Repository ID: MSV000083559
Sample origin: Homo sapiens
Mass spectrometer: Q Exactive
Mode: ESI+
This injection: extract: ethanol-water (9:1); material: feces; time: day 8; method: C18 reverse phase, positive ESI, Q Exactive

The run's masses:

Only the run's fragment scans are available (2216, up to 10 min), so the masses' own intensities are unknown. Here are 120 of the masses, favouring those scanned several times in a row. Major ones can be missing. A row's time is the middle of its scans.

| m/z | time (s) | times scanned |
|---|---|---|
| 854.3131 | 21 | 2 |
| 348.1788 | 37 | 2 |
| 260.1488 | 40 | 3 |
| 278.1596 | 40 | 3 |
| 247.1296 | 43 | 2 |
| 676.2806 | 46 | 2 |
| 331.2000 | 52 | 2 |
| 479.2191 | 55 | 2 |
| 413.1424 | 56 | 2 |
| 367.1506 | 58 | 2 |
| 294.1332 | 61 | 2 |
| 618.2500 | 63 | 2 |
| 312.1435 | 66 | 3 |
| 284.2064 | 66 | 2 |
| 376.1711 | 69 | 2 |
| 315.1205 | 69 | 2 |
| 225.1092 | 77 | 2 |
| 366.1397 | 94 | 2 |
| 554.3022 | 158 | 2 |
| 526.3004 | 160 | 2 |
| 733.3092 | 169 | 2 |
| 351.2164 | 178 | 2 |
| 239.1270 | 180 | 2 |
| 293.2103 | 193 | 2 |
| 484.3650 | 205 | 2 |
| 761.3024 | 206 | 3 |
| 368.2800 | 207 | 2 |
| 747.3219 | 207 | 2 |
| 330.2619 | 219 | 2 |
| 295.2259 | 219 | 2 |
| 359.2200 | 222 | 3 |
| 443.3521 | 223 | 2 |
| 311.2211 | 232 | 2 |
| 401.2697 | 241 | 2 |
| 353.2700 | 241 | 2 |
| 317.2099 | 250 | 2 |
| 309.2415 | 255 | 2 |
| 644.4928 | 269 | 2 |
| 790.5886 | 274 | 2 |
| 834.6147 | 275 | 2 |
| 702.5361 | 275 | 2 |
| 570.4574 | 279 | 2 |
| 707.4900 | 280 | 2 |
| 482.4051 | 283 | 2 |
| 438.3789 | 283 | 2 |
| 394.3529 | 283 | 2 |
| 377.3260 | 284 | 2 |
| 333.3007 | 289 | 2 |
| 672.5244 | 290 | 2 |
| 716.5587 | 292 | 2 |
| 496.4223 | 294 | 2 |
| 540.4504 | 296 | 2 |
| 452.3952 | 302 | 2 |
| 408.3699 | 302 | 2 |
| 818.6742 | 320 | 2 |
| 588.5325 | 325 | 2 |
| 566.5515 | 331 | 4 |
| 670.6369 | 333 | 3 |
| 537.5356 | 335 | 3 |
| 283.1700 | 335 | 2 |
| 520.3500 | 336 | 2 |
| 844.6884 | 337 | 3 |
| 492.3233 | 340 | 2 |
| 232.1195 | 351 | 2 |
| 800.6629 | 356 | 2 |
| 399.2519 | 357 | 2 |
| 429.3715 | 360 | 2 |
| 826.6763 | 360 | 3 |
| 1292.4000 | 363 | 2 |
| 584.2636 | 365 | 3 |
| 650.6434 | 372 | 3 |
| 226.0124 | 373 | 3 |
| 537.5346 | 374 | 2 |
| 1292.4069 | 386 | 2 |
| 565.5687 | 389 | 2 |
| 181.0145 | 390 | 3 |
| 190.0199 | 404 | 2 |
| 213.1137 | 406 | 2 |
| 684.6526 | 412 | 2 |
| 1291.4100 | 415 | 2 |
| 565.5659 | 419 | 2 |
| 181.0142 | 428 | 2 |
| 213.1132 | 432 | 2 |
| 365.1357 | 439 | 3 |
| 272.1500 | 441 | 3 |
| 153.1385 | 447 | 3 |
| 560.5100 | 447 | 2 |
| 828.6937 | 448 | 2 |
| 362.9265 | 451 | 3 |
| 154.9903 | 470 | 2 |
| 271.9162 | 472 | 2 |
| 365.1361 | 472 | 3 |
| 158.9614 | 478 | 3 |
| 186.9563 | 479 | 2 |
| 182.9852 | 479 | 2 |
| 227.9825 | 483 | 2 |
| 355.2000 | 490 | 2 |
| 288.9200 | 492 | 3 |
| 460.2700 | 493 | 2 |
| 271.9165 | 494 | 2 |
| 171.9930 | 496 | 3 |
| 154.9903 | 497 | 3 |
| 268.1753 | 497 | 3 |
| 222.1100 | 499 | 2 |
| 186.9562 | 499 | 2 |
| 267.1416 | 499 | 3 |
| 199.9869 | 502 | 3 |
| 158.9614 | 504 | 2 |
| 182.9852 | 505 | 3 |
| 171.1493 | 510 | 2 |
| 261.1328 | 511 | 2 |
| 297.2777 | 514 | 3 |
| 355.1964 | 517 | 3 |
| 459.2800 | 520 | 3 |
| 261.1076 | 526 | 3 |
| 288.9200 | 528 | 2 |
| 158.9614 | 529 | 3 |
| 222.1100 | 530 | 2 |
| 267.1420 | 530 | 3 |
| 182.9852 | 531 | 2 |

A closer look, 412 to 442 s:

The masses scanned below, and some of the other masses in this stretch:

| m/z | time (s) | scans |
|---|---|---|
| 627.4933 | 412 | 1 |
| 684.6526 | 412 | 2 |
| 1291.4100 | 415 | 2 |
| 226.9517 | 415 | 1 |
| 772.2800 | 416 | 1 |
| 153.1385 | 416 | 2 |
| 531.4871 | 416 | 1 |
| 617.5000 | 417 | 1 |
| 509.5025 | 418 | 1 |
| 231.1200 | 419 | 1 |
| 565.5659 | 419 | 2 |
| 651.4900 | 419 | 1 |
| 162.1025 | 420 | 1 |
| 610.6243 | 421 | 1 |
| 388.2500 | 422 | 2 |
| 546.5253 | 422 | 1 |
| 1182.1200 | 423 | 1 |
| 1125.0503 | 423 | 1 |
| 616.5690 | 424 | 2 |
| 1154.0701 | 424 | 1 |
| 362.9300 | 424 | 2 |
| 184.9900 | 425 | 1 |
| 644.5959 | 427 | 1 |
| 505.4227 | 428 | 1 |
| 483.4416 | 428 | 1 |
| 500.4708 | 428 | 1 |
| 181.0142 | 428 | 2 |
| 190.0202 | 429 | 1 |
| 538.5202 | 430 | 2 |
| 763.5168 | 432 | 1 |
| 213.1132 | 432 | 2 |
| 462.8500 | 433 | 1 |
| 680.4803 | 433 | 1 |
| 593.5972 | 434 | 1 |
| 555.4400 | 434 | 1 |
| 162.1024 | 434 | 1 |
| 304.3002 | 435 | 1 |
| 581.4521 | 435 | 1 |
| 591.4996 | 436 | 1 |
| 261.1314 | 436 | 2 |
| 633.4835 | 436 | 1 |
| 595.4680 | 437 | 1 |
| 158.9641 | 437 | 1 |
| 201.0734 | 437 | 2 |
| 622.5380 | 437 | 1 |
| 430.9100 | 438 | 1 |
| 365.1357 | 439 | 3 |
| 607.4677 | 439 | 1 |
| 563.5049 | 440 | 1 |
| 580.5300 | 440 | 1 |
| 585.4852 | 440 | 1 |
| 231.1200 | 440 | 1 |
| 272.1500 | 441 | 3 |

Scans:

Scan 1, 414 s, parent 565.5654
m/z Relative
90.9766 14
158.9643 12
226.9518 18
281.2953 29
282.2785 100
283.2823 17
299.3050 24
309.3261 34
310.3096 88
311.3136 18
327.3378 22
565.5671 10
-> Likely N-[2-(hexadecanoylamino)ethyl]octadecanamide, CCCCCCCCCCCCCCCCCC(=O)NCCNC(=O)CCCCCCCCCCCCCCC or a close isomer (C36H72N2O2, [M+H]+). (p = 0.73).
Fragment ions:
  565.5671 precursor
  327.3378 C20H43N2O+
  310.3096 C20H40NO+
  309.3261 C20H41N2+
  299.3050 C18H39N2O+
  282.2785 C18H36NO+
  281.2953 C18H37N2+

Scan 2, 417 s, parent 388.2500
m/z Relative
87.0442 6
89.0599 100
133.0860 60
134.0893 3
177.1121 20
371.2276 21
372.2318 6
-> Low-mass fragments fit 89.0599 C4H9O2+, 87.0442 C4H7O2+. Possible markers: 89.0599 (polyethylene glycol unit). Candidate ion formulas, none certain: C20H38NO4S+ 0.42. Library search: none.

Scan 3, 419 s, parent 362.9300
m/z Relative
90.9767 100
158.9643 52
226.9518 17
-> Likely salt cluster ion. (p = 0.97)

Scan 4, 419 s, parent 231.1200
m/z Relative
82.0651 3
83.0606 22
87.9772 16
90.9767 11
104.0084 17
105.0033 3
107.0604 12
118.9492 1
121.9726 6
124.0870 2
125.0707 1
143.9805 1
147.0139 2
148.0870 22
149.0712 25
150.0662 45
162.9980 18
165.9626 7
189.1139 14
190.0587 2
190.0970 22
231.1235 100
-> Low-mass fragments fit 107.0604 C6H7N2+, 83.0606 C4H7N2+, 82.0651 C5H8N+. No formula scored well. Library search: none.

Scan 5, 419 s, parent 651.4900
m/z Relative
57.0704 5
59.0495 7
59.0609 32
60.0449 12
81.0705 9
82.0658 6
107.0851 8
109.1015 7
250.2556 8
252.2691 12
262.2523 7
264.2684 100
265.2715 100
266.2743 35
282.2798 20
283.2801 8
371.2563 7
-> Low-mass fragments fit 109.1015 C8H13+, 107.0851 C8H11+, 82.0658 C5H8N+, 81.0705 C6H9+, 60.0449 C2H6NO+, 59.0609 C2H7N2+, 59.0495 C3H7O+, 57.0704 C4H9+. No formula scored well. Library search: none.

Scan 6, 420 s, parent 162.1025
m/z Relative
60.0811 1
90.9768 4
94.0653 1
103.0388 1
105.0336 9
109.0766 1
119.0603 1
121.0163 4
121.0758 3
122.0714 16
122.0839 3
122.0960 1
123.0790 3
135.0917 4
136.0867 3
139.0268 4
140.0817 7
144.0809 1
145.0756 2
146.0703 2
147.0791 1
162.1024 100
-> Likely formula C9H11N3 ([M+H]+, ion C9H12N3+). (p = 0.90).
Fragment ions:
  162.1024 precursor
  146.0703 C8H8N3+
  145.0756 C9H9N2+
  136.0867 C7H10N3+
  135.0917 C8H11N2+
  123.0790 C6H9N3+•
  122.0839 C7H10N2+•
  122.0714 C6H8N3+
  121.0758 C7H9N2+
  119.0603 C7H7N2+
  109.0766 C6H9N2+
  94.0653 C6H8N+

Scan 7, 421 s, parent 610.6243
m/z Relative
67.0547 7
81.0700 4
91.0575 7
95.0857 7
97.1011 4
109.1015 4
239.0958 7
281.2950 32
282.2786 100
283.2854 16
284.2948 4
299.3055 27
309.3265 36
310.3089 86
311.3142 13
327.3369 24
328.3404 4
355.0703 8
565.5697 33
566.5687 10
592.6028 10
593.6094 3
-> Tentative composition C38H80N3O2+. Another ion of the same compound would help confirm this. (p = 0.63).
Fragment ions:
  565.5697 C36H73N2O2+
  327.3369 C20H43N2O+
  310.3089 C20H40NO+
  309.3265 C20H41N2+
  299.3055 C18H39N2O+
  284.2948 C18H38NO+
  282.2786 C18H36NO+
  281.2950 C18H37N2+
  97.1011 C7H13+
  95.0857 C7H11+
  81.0700 C6H9+
  67.0547 C5H7+

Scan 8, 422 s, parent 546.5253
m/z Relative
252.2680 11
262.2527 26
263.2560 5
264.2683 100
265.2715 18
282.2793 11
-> ceramide; Cer 18:1;O2/18:1; C36H69NO3; [M+H-H2O]+.
Fragment ions:
  282.2793 C18H36NO+
  264.2683 C18H34N+
  262.2527 C18H32N+
  252.2680 C17H34N+

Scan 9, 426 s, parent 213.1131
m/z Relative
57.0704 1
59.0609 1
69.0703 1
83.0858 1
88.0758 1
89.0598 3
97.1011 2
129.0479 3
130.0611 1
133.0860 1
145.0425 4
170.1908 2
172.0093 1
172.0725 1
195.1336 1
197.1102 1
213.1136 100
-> Tentative composition C12H13N4+. Another ion of the same compound would help confirm this.

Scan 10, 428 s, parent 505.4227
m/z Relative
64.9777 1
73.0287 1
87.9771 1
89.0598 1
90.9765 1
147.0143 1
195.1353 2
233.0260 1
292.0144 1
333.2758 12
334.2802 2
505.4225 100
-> Likely formula C30H58O4 ([M+Na]+, ion C30H58NaO4+). Another ion of the same compound would help confirm this. (p = 0.93).
Fragment ions:
  505.4225 precursor
  333.2758 C20H38NaO2+
  195.1353 C10H20NaO2+
  73.0287 C3H5O2+

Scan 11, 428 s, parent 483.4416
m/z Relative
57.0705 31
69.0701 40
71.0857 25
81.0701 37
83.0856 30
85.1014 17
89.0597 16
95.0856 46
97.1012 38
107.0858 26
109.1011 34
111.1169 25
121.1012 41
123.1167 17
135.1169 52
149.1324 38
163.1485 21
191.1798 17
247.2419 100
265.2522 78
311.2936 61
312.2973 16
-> Comes out with scan 10, and together they fit one molecule, C30H58O4, as [M+Na]+ there and [M+H]+ here. That would make the ion C30H59O4+.
Fragment ions:
  311.2936 C20H39O2+
  265.2522 C18H33O+
  247.2419 C18H31+
  191.1798 C14H23+
  163.1485 C12H19+
  149.1324 C11H17+
  135.1169 C10H15+
  123.1167 C9H15+
  121.1012 C9H13+
  111.1169 C8H15+
  109.1011 C8H13+
  107.0858 C8H11+
  97.1012 C7H13+
  95.0856 C7H11+
  85.1014 C6H13+
  83.0856 C6H11+
  81.0701 C6H9+
  71.0857 C5H11+
  69.0701 C5H9+
  57.0705 C4H9+
Possible structures for C30H58O4 [M+H]+ (probability):
  0.16 10-dodecanoyloxyoctadecanoic acid, CCCCCCCCCCCC(=O)OC(CCCCCCCC)CCCCCCCCC(=O)O
  0.08 12-dodecanoyloxyoctadecanoic acid, CCCCCCCCCCCC(=O)OC(CCCCCC)CCCCCCCCCCC(=O)O
  0.04 11-dodecanoyloxyoctadecanoic acid, CCCCCCCCCCCC(=O)OC(CCCCCCC)CCCCCCCCCC(=O)O
  0.04 FAHFA 30:0, CCCCCCCCCCCC(=O)OC(CCCCCCCCC)CCCCCCCC(=O)O
  0.03 13-dodecanoyloxyoctadecanoic acid, CCCCCCCCCCCC(=O)OC(CCCCC)CCCCCCCCCCCC(=O)O
  0.65 none of these

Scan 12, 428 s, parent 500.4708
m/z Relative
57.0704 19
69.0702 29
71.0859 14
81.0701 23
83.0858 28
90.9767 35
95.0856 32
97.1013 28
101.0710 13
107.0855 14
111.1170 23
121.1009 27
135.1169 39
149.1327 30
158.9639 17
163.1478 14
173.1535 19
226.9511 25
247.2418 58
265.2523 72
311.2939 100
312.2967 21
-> Elutes with scan 10, and together they fit one molecule, C30H58O4, as [M+Na]+ there and [M+NH4]+ here. So this ion is probably C30H62NO4+.
Fragment ions:
  311.2939 C20H39O2+
  265.2523 C18H33O+
  247.2418 C18H31+
  173.1535 C10H21O2+
  163.1478 C12H19+
  149.1327 C11H17+
  135.1169 C10H15+
  121.1009 C9H13+
  111.1170 C8H15+
  107.0855 C8H11+
  97.1013 C7H13+
  95.0856 C7H11+
  83.0858 C6H11+
  81.0701 C6H9+
  71.0859 C5H11+
  69.0702 C5H9+
  57.0704 C4H9+

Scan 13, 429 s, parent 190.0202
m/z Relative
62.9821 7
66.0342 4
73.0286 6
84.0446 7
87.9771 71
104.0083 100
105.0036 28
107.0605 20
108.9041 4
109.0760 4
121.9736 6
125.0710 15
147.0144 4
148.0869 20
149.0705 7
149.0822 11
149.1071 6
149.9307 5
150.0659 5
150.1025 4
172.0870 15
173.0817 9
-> No formula scored well. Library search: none.

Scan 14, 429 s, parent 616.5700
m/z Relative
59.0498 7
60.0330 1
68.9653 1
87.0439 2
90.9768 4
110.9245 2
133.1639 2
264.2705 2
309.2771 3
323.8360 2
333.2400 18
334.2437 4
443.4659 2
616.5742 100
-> Low-mass fragments fit 87.0439 C4H7O2+, 59.0498 C3H7O+. No formula scored well. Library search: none.

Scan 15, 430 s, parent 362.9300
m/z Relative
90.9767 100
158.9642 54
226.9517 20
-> Likely salt cluster ion. (p = 0.97)

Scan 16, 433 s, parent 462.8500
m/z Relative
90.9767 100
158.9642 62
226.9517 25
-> Probably not a sample metabolite as such: salt cluster ion, C4H8O10Cl2Na6K+. (p = 0.87)

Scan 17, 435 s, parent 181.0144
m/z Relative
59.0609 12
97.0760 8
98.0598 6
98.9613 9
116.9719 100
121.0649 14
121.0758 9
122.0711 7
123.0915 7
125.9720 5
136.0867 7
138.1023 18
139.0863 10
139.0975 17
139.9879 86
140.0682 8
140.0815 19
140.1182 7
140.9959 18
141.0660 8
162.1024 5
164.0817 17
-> Probably not a sample metabolite as such: nickel adduct ion, NiC6H9N3+. (p = 0.54)

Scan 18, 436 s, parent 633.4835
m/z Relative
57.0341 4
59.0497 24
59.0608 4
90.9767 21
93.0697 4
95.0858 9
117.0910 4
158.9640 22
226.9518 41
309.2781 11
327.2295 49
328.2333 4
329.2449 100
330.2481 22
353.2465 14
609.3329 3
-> Low-mass fragments fit 95.0858 C7H11+, 59.0497 C3H7O+. No formula scored well. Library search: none.

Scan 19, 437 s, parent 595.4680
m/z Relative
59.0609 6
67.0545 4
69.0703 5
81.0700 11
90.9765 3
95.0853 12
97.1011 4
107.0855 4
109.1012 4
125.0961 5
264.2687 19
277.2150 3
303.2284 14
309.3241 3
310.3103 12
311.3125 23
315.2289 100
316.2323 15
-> Low-mass fragments fit 95.0853 C7H11+, 81.0700 C6H9+, 59.0609 C2H7N2+. No formula scored well. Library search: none.

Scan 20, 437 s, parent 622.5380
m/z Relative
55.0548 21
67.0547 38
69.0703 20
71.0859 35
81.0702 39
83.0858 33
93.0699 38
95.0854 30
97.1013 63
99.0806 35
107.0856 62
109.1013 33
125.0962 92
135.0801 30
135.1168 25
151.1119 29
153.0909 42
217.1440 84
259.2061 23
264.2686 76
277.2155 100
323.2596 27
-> Low-mass fragments fit 135.1168 C10H15+, 109.1013 C8H13+, 107.0856 C8H11+, 97.1013 C7H13+, 95.0854 C7H11+, 93.0699 C7H9+, 83.0858 C6H11+, 81.0702 C6H9+, 71.0859 C5H11+, 69.0703 C5H9+, 67.0547 C5H7+, 55.0548 C4H7+. Candidate ion formulas, none certain: C38H72NO5+ 0.49. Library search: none.

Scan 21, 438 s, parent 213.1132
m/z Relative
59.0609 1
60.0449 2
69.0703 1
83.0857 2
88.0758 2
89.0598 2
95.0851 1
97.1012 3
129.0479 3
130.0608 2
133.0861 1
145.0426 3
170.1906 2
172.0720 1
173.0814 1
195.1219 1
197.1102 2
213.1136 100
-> Tentative composition C12H13N4+. Another ion of the same compound would help confirm this.

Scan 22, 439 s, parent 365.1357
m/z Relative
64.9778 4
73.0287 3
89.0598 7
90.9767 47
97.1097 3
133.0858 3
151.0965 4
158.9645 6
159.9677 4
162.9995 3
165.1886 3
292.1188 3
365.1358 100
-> Composition C20H22NaO5+; not identified further. Another ion of the same compound would help confirm this.

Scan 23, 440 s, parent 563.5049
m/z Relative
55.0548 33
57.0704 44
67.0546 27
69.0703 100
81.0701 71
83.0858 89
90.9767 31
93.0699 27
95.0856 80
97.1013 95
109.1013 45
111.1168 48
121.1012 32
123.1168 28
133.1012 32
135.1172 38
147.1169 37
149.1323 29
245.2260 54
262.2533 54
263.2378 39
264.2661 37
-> Composition C36H67O4+; not identified further. (p = 0.97).
Fragment ions:
  263.2378 C18H31O+
  245.2260 C18H29+
  149.1323 C11H17+
  147.1169 C11H15+
  135.1172 C10H15+
  133.1012 C10H13+
  123.1168 C9H15+
  121.1012 C9H13+
  111.1168 C8H15+
  109.1013 C8H13+
  97.1013 C7H13+
  95.0856 C7H11+
  93.0699 C7H9+
  83.0858 C6H11+
  81.0701 C6H9+
  69.0703 C5H9+
  67.0546 C5H7+
  57.0704 C4H9+
  55.0548 C4H7+

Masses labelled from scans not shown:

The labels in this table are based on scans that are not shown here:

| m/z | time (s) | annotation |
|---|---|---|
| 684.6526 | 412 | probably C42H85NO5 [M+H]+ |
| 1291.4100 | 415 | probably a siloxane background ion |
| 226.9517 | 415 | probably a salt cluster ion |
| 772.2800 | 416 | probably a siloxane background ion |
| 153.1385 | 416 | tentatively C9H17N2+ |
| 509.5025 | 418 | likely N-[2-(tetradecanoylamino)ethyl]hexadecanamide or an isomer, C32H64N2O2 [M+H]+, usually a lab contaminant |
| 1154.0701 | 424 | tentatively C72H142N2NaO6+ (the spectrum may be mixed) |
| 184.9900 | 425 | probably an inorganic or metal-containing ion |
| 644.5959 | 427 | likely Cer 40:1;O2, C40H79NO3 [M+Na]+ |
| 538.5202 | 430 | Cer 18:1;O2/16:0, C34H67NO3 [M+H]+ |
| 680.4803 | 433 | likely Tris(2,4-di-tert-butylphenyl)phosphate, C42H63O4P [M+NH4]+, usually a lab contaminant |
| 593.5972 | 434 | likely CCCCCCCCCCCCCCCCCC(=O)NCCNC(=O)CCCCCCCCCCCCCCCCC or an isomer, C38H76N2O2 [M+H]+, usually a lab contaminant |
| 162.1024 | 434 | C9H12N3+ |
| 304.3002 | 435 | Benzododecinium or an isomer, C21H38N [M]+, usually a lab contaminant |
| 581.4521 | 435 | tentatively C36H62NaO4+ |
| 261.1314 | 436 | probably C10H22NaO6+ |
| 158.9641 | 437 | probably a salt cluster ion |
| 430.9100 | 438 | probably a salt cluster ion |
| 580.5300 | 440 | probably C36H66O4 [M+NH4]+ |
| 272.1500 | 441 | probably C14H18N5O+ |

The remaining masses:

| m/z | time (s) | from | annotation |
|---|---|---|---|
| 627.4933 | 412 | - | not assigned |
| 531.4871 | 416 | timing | probably [M+Na]+ of the molecule that gives 509.5025 (C32H64N2O2), usually a lab contaminant |
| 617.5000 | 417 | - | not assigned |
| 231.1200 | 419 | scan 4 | not assigned |
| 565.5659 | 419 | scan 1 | likely N-[2-(hexadecanoylamino)ethyl]octadecanamide or an isomer, C36H72N2O2 [M+H]+, usually a lab contaminant |
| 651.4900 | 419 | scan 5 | not assigned |
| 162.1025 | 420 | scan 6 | probably C9H11N3 [M+H]+ |
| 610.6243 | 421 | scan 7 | tentatively C38H80N3O2+ |
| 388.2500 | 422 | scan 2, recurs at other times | not assigned (perhaps background, or a peak's tail) |
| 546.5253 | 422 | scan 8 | Cer 18:1;O2/18:1, C36H69NO3 [M+H-H2O]+ |
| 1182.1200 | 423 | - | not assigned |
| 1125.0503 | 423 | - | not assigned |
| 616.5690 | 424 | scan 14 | not assigned |
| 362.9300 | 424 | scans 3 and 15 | probably a salt cluster ion |
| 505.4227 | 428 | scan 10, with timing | probably [M+Na]+ of the molecule that gives 483.4416 (C30H58O4) |
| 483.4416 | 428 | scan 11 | probably C30H58O4 [M+H]+ |
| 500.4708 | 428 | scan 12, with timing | probably [M+NH4]+ of the molecule that gives 483.4416 (C30H58O4) |
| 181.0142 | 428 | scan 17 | probably a nickel adduct ion |
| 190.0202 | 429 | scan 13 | not assigned |
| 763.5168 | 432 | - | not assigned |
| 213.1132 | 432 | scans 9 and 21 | tentatively C12H13N4+ |
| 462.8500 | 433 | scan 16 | probably a salt cluster ion |
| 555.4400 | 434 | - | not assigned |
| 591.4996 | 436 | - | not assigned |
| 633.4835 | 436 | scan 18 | not assigned |
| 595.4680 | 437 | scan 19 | not assigned |
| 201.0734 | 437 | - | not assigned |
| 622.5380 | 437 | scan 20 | not assigned |
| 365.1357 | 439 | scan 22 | probably C20H22NaO5+ |
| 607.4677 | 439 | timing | probably [M+2Na-H]+ of the molecule that gives 580.5300 (C36H66O4) |
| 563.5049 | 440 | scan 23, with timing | probably [M+H]+ of the molecule that gives 580.5300 (C36H66O4) |
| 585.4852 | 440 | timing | probably [M+Na]+ of the molecule that gives 580.5300 (C36H66O4) |
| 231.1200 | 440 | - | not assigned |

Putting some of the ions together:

- At 418 s, 2 masses probably come from one molecule, likely N-[2-(tetradecanoylamino)ethyl]hexadecanamide or an isomer (C32H64N2O2), usually a lab contaminant: 509.5025 [M+H]+ and 531.4871 [M+Na]+.
- At 428 s, 3 masses probably come from one molecule, C30H58O4: 483.4416 [M+H]+, 505.4227 [M+Na]+ and 500.4708 [M+NH4]+.
- At 440 s, 4 masses probably come from one molecule, C36H66O4: 580.5300 [M+NH4]+, 563.5049 [M+H]+, 585.4852 [M+Na]+ and 607.4677 [M+2Na-H]+.